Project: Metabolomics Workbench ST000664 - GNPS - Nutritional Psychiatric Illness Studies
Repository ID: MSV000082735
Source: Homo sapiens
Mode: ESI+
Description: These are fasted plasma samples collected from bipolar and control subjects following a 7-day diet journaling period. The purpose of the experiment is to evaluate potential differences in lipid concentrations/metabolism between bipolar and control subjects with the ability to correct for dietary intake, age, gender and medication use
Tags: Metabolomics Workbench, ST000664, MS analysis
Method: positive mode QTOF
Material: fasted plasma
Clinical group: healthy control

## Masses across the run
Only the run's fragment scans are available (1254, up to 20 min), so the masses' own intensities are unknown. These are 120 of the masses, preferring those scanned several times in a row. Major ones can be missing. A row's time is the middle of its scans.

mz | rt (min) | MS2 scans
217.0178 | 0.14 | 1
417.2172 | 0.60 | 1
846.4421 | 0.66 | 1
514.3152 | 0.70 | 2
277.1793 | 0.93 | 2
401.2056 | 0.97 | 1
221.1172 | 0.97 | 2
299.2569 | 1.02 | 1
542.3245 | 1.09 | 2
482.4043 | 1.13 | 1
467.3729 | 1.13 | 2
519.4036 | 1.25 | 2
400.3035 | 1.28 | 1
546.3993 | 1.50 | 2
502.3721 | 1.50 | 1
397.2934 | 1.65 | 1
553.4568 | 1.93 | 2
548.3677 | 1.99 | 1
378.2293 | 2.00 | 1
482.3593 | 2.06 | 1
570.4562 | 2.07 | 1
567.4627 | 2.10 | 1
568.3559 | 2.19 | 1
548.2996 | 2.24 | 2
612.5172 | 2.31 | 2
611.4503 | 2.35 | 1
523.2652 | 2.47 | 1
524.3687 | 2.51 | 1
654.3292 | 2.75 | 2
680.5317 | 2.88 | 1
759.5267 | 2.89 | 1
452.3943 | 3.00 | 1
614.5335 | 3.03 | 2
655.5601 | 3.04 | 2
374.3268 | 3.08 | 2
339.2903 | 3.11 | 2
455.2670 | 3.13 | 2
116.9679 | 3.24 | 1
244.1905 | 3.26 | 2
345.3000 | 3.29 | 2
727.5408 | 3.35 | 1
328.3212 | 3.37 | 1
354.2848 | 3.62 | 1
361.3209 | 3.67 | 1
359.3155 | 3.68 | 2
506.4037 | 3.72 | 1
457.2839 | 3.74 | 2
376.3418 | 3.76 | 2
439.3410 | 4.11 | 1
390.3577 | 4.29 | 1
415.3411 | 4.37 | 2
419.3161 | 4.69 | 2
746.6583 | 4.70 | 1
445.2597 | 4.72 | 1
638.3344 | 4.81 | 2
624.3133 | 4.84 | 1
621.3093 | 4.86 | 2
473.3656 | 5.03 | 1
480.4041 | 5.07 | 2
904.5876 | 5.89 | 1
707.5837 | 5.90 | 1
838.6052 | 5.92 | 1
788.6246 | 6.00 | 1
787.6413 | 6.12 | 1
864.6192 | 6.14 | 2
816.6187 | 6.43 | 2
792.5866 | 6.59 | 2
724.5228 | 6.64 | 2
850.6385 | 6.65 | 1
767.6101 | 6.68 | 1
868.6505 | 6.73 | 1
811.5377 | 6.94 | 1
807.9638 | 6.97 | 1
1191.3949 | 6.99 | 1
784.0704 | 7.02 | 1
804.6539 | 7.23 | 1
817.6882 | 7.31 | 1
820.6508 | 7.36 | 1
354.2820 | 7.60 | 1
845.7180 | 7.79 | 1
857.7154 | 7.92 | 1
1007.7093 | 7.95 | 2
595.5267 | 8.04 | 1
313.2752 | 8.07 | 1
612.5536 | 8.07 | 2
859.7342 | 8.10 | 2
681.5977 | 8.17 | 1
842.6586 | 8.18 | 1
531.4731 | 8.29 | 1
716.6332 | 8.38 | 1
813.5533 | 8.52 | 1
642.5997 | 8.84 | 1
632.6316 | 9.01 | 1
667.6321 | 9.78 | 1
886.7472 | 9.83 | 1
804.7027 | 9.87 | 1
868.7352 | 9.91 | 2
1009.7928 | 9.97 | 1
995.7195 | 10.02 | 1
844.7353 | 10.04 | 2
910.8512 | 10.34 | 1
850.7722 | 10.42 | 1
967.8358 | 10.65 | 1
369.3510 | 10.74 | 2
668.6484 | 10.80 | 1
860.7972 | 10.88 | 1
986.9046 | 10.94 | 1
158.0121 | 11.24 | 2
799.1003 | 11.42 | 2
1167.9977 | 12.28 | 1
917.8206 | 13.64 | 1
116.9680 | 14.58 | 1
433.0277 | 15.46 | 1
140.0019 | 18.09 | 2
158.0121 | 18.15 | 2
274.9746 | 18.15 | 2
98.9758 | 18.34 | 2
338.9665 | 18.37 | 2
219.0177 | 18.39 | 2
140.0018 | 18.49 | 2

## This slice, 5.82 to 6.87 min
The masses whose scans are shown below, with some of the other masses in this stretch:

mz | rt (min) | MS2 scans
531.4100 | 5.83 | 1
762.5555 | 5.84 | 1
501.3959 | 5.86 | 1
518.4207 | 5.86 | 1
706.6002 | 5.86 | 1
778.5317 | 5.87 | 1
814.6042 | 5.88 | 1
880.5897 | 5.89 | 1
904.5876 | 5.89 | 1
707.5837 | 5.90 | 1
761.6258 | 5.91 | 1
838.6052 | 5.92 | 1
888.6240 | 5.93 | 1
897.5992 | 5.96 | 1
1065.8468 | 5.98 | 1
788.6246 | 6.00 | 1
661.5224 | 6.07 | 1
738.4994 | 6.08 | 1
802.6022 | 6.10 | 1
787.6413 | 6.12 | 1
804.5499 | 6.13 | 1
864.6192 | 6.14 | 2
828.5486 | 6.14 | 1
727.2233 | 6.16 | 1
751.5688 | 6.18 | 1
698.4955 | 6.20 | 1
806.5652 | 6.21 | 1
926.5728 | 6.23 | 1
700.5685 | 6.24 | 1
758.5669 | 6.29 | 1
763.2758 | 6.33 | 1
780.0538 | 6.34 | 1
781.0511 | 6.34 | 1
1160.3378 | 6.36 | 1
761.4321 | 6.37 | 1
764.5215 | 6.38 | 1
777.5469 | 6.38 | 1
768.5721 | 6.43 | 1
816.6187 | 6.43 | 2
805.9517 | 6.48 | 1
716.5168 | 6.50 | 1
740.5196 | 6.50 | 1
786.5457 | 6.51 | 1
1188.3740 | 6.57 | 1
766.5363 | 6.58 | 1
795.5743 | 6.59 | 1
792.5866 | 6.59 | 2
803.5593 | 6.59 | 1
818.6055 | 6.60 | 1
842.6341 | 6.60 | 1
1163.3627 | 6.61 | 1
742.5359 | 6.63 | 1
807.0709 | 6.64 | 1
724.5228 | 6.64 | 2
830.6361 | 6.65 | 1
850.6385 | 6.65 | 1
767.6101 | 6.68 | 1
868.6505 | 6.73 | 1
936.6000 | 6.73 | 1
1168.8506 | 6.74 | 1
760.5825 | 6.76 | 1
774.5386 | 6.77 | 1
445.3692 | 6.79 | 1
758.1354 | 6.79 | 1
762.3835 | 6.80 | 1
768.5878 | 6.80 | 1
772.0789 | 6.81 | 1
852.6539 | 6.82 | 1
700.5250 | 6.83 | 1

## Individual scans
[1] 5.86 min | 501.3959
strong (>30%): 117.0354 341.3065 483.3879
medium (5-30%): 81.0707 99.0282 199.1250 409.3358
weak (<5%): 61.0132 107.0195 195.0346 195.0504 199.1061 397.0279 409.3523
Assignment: Mass differences fit H2O to 483.3879. Small ions: 81.0707 C6H9+.

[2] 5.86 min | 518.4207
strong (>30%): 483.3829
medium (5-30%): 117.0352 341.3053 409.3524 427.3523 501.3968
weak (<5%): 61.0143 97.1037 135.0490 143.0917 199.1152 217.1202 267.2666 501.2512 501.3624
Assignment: Tentative formulas, best first: C32H56NO4+ 0.54. If right, neutral C32H52O4, [M+NH4]+. Mass differences fit NH3 to 501.3968.

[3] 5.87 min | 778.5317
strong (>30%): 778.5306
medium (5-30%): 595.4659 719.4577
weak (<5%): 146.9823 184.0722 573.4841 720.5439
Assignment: Ion formula probably C42H78NNaO8P+. Estimated probability 0.51.

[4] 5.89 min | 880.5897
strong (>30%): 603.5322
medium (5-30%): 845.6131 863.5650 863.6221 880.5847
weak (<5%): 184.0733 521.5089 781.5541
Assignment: Level 3: PI 36:2 | C45H83O13P | [M+NH4]+. Only the total of carbons and double bonds is known.

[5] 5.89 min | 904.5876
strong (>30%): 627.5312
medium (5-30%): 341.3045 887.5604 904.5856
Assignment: Ion C47H87NO13P+, likely [M+NH4]+ of C47H83O13P; structure open. Estimated probability 0.99.

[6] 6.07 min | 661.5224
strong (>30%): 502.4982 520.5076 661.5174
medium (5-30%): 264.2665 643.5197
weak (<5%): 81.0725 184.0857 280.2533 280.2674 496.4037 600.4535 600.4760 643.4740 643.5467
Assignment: Probably PE-Cer 34:1;O2, C36H73N2O6P, as [M+H]+. Estimated probability 0.73.

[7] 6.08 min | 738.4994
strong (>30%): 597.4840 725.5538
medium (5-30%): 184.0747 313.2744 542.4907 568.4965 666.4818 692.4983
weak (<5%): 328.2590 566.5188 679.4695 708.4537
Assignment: The ion is C41H73NO8P+.

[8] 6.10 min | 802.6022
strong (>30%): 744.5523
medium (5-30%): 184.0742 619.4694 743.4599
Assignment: Ion formula probably C43H85N3O8P+. This ion alone may not settle the call. Estimated probability 0.60.

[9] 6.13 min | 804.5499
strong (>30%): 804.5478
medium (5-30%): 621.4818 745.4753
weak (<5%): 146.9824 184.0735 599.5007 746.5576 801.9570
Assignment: Ion C44H80NNaO8P+, likely [M+Na]+ of C44H80NO8P; structure open. Estimated probability 0.91.

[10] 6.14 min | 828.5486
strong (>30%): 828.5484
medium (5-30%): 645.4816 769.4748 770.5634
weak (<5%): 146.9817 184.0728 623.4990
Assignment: Ion C46H80NNaO8P+, likely [M+Na]+ of C46H80NO8P; structure open. Estimated probability 0.92. Class: Glycerophospholipids.

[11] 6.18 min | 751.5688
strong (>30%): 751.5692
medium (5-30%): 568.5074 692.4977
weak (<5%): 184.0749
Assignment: [M+Na]+ of SM 36:2;O2, C41H81N2O6P. Estimated probability 0.97.

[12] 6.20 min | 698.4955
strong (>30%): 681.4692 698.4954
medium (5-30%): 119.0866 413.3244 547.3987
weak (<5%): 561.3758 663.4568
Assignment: Ion formula probably C42H68NO7+. Estimated probability 0.58.
Structure candidates for C42H64O7 [M+NH4]+, most likely first: CCCCCCCCCCCCCCCCCC(=O)OCC(O)C1OC(c2ccc(C)c(C)c2)OC2COC(c3ccc(C)c(C)c3)OC21 (0.14) | not listed (0.86)

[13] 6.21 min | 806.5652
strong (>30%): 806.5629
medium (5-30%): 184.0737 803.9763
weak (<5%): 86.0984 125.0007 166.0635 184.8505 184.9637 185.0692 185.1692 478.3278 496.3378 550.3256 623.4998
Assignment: Elutes with scan 10, and the two masses fit one molecule, C46H80NO8P, as [M+Na]+ there and [M+H]+ here. [M+H]+ of PC 38:6, C46H80NO8P (rule-based lipid annotation).

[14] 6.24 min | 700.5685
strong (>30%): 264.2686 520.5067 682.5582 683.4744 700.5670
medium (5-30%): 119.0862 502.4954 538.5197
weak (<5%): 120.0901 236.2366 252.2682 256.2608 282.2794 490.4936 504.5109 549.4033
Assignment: Level 3: HexCer 18:1;O2/16:0 | C40H77NO8 | [M+H]+. Double-bond positions are not determined.

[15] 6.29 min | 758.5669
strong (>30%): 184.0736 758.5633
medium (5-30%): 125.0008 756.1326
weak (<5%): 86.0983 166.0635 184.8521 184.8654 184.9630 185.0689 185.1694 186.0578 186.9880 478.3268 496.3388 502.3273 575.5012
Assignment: [M+H]+ of PC 34:2, C42H80NO8P (rule-based lipid annotation). Sum composition; the individual chains are not resolved.

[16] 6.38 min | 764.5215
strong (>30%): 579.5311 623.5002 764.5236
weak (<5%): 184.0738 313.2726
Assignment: Ion formula probably C43H75NO8P+. This scan alone may not settle the call.

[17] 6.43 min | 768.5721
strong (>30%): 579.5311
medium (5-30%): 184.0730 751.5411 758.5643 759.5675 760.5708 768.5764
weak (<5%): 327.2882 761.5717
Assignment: Lipid: PG 34:0 (C40H79O10P, [M+NH4]+). Only the total of carbons and double bonds is known.

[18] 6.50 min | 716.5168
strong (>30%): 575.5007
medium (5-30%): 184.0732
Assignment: The ion is C39H75NO8P+. Estimated probability 0.99. Class: Glycerophospholipids.

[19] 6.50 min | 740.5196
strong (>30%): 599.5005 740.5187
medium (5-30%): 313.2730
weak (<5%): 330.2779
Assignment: The ion is C41H75NO8P+. Estimated probability 1.00.

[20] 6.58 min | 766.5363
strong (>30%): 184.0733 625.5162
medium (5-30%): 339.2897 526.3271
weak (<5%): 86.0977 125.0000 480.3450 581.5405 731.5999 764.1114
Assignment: The ion is C43H77NO8P+.

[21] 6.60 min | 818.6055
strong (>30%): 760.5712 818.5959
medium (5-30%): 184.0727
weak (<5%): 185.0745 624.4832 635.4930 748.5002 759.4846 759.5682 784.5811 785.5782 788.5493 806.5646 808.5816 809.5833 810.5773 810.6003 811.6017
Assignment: [M+H]+ of PC O-40:7, C48H84NO7P (rule-based lipid annotation). Sum composition; the individual chains are not resolved.

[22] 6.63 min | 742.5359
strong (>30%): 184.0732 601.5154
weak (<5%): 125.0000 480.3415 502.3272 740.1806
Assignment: The ion is C41H77NO8P+. Estimated probability 0.98.

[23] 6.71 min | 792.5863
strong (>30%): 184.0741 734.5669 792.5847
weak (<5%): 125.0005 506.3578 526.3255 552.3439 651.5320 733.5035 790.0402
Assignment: [M+H]+ of PC O-38:6, C46H82NO7P (rule-based lipid annotation).

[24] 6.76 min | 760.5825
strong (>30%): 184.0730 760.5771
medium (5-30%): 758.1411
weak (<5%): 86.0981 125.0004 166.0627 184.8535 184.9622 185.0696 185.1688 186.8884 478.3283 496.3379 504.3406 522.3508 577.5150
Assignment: Fragments are those of a phosphatidylcholine. Mass fits PC 34:1, C42H82NO8P, as [M+H]+.

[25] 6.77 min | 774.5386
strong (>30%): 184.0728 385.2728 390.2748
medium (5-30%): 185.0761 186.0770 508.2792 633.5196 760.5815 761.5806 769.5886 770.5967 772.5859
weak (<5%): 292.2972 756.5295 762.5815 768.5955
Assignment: The ion is C45H77NO7P+. Estimated probability 0.99.

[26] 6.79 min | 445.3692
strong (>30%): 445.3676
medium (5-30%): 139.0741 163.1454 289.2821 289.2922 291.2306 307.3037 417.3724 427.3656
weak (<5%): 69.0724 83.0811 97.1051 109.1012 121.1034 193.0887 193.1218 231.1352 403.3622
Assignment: Ion formula probably C29H49O3+. This spectrum alone may not be enough to confirm it.

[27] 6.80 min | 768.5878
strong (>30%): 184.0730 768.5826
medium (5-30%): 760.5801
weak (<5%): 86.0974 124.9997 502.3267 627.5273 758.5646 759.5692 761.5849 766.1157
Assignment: ether phosphatidylcholine; PC O-36:4; C44H82NO7P; [M+H]+. Only the total of carbons and double bonds is known.

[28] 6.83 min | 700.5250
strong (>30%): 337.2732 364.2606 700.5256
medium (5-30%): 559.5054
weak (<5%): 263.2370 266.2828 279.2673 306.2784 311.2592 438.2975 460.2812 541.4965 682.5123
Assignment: A weak lead: PE O-34:3, C39H74NO7P, [M+H]+. Estimated probability 0.58.

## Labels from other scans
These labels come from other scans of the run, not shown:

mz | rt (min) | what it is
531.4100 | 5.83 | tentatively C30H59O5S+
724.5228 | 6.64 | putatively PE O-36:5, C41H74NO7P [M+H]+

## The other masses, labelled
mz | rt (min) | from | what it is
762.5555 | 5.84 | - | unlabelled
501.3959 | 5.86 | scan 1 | unlabelled
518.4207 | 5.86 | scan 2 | unlabelled
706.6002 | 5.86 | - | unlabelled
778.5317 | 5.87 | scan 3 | tentatively C42H78NNaO8P+
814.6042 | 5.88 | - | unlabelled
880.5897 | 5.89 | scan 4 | PI 36:2, C45H83O13P [M+NH4]+
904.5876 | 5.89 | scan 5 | probably C47H83O13P [M+NH4]+
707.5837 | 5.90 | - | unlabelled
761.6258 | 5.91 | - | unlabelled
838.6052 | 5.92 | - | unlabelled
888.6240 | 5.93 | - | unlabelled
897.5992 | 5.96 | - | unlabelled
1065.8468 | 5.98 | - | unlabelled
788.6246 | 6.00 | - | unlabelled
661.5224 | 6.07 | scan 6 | likely PE-Cer 34:1;O2, C36H73N2O6P [M+H]+
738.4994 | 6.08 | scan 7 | probably C41H73NO8P+
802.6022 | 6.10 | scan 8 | tentatively C43H85N3O8P+
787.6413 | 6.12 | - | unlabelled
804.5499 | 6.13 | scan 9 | probably C44H80NO8P [M+Na]+
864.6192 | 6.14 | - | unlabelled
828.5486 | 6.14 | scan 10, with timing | probably [M+Na]+ of the molecule that gives 806.5652 (PC 38:6)
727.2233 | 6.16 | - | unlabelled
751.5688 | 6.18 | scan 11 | SM 36:2;O2, C41H81N2O6P [M+Na]+
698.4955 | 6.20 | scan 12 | tentatively C42H68NO7+
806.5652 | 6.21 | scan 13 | PC 38:6, C46H80NO8P [M+H]+
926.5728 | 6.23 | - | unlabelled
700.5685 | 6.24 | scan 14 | HexCer 18:1;O2/16:0, C40H77NO8 [M+H]+
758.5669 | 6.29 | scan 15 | PC 34:2, C42H80NO8P [M+H]+
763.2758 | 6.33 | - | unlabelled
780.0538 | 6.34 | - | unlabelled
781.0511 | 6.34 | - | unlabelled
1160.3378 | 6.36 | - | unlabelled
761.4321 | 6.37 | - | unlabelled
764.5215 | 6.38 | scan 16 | tentatively C43H75NO8P+
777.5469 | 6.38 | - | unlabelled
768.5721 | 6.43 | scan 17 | PG 34:0 or its isomer BMP, C40H79O10P [M+NH4]+
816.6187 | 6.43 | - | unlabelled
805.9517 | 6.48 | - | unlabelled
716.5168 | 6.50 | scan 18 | C39H75NO8P+
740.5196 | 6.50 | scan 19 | C41H75NO8P+
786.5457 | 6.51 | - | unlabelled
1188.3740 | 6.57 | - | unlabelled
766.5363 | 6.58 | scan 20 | probably C43H77NO8P+
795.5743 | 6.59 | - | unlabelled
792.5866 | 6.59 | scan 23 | PC O-38:6, C46H82NO7P [M+H]+
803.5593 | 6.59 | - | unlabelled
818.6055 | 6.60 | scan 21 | PC O-40:7, C48H84NO7P [M+H]+
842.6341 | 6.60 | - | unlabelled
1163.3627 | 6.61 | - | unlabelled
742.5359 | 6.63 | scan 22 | C41H77NO8P+
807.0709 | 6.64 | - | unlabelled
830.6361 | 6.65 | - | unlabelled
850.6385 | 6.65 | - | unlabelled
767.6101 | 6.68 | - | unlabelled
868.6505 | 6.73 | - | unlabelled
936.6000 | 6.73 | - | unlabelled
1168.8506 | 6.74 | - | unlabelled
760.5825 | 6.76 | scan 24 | PC 34:1, C42H82NO8P [M+H]+
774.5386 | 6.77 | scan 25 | C45H77NO7P+
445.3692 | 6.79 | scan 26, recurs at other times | tentatively C29H49O3+ (perhaps background, or a peak's tail)
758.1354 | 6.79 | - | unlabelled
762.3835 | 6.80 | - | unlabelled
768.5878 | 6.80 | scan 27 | PC O-36:4, C44H82NO7P [M+H]+
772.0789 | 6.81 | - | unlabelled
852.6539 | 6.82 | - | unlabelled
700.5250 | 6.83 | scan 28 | tentatively PE O-34:3, C39H74NO7P [M+H]+

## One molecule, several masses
- At 6.21 min, 2 masses probably come from one molecule, PC 38:6 (C46H80NO8P): 806.5652 [M+H]+ and 828.5486 [M+Na]+.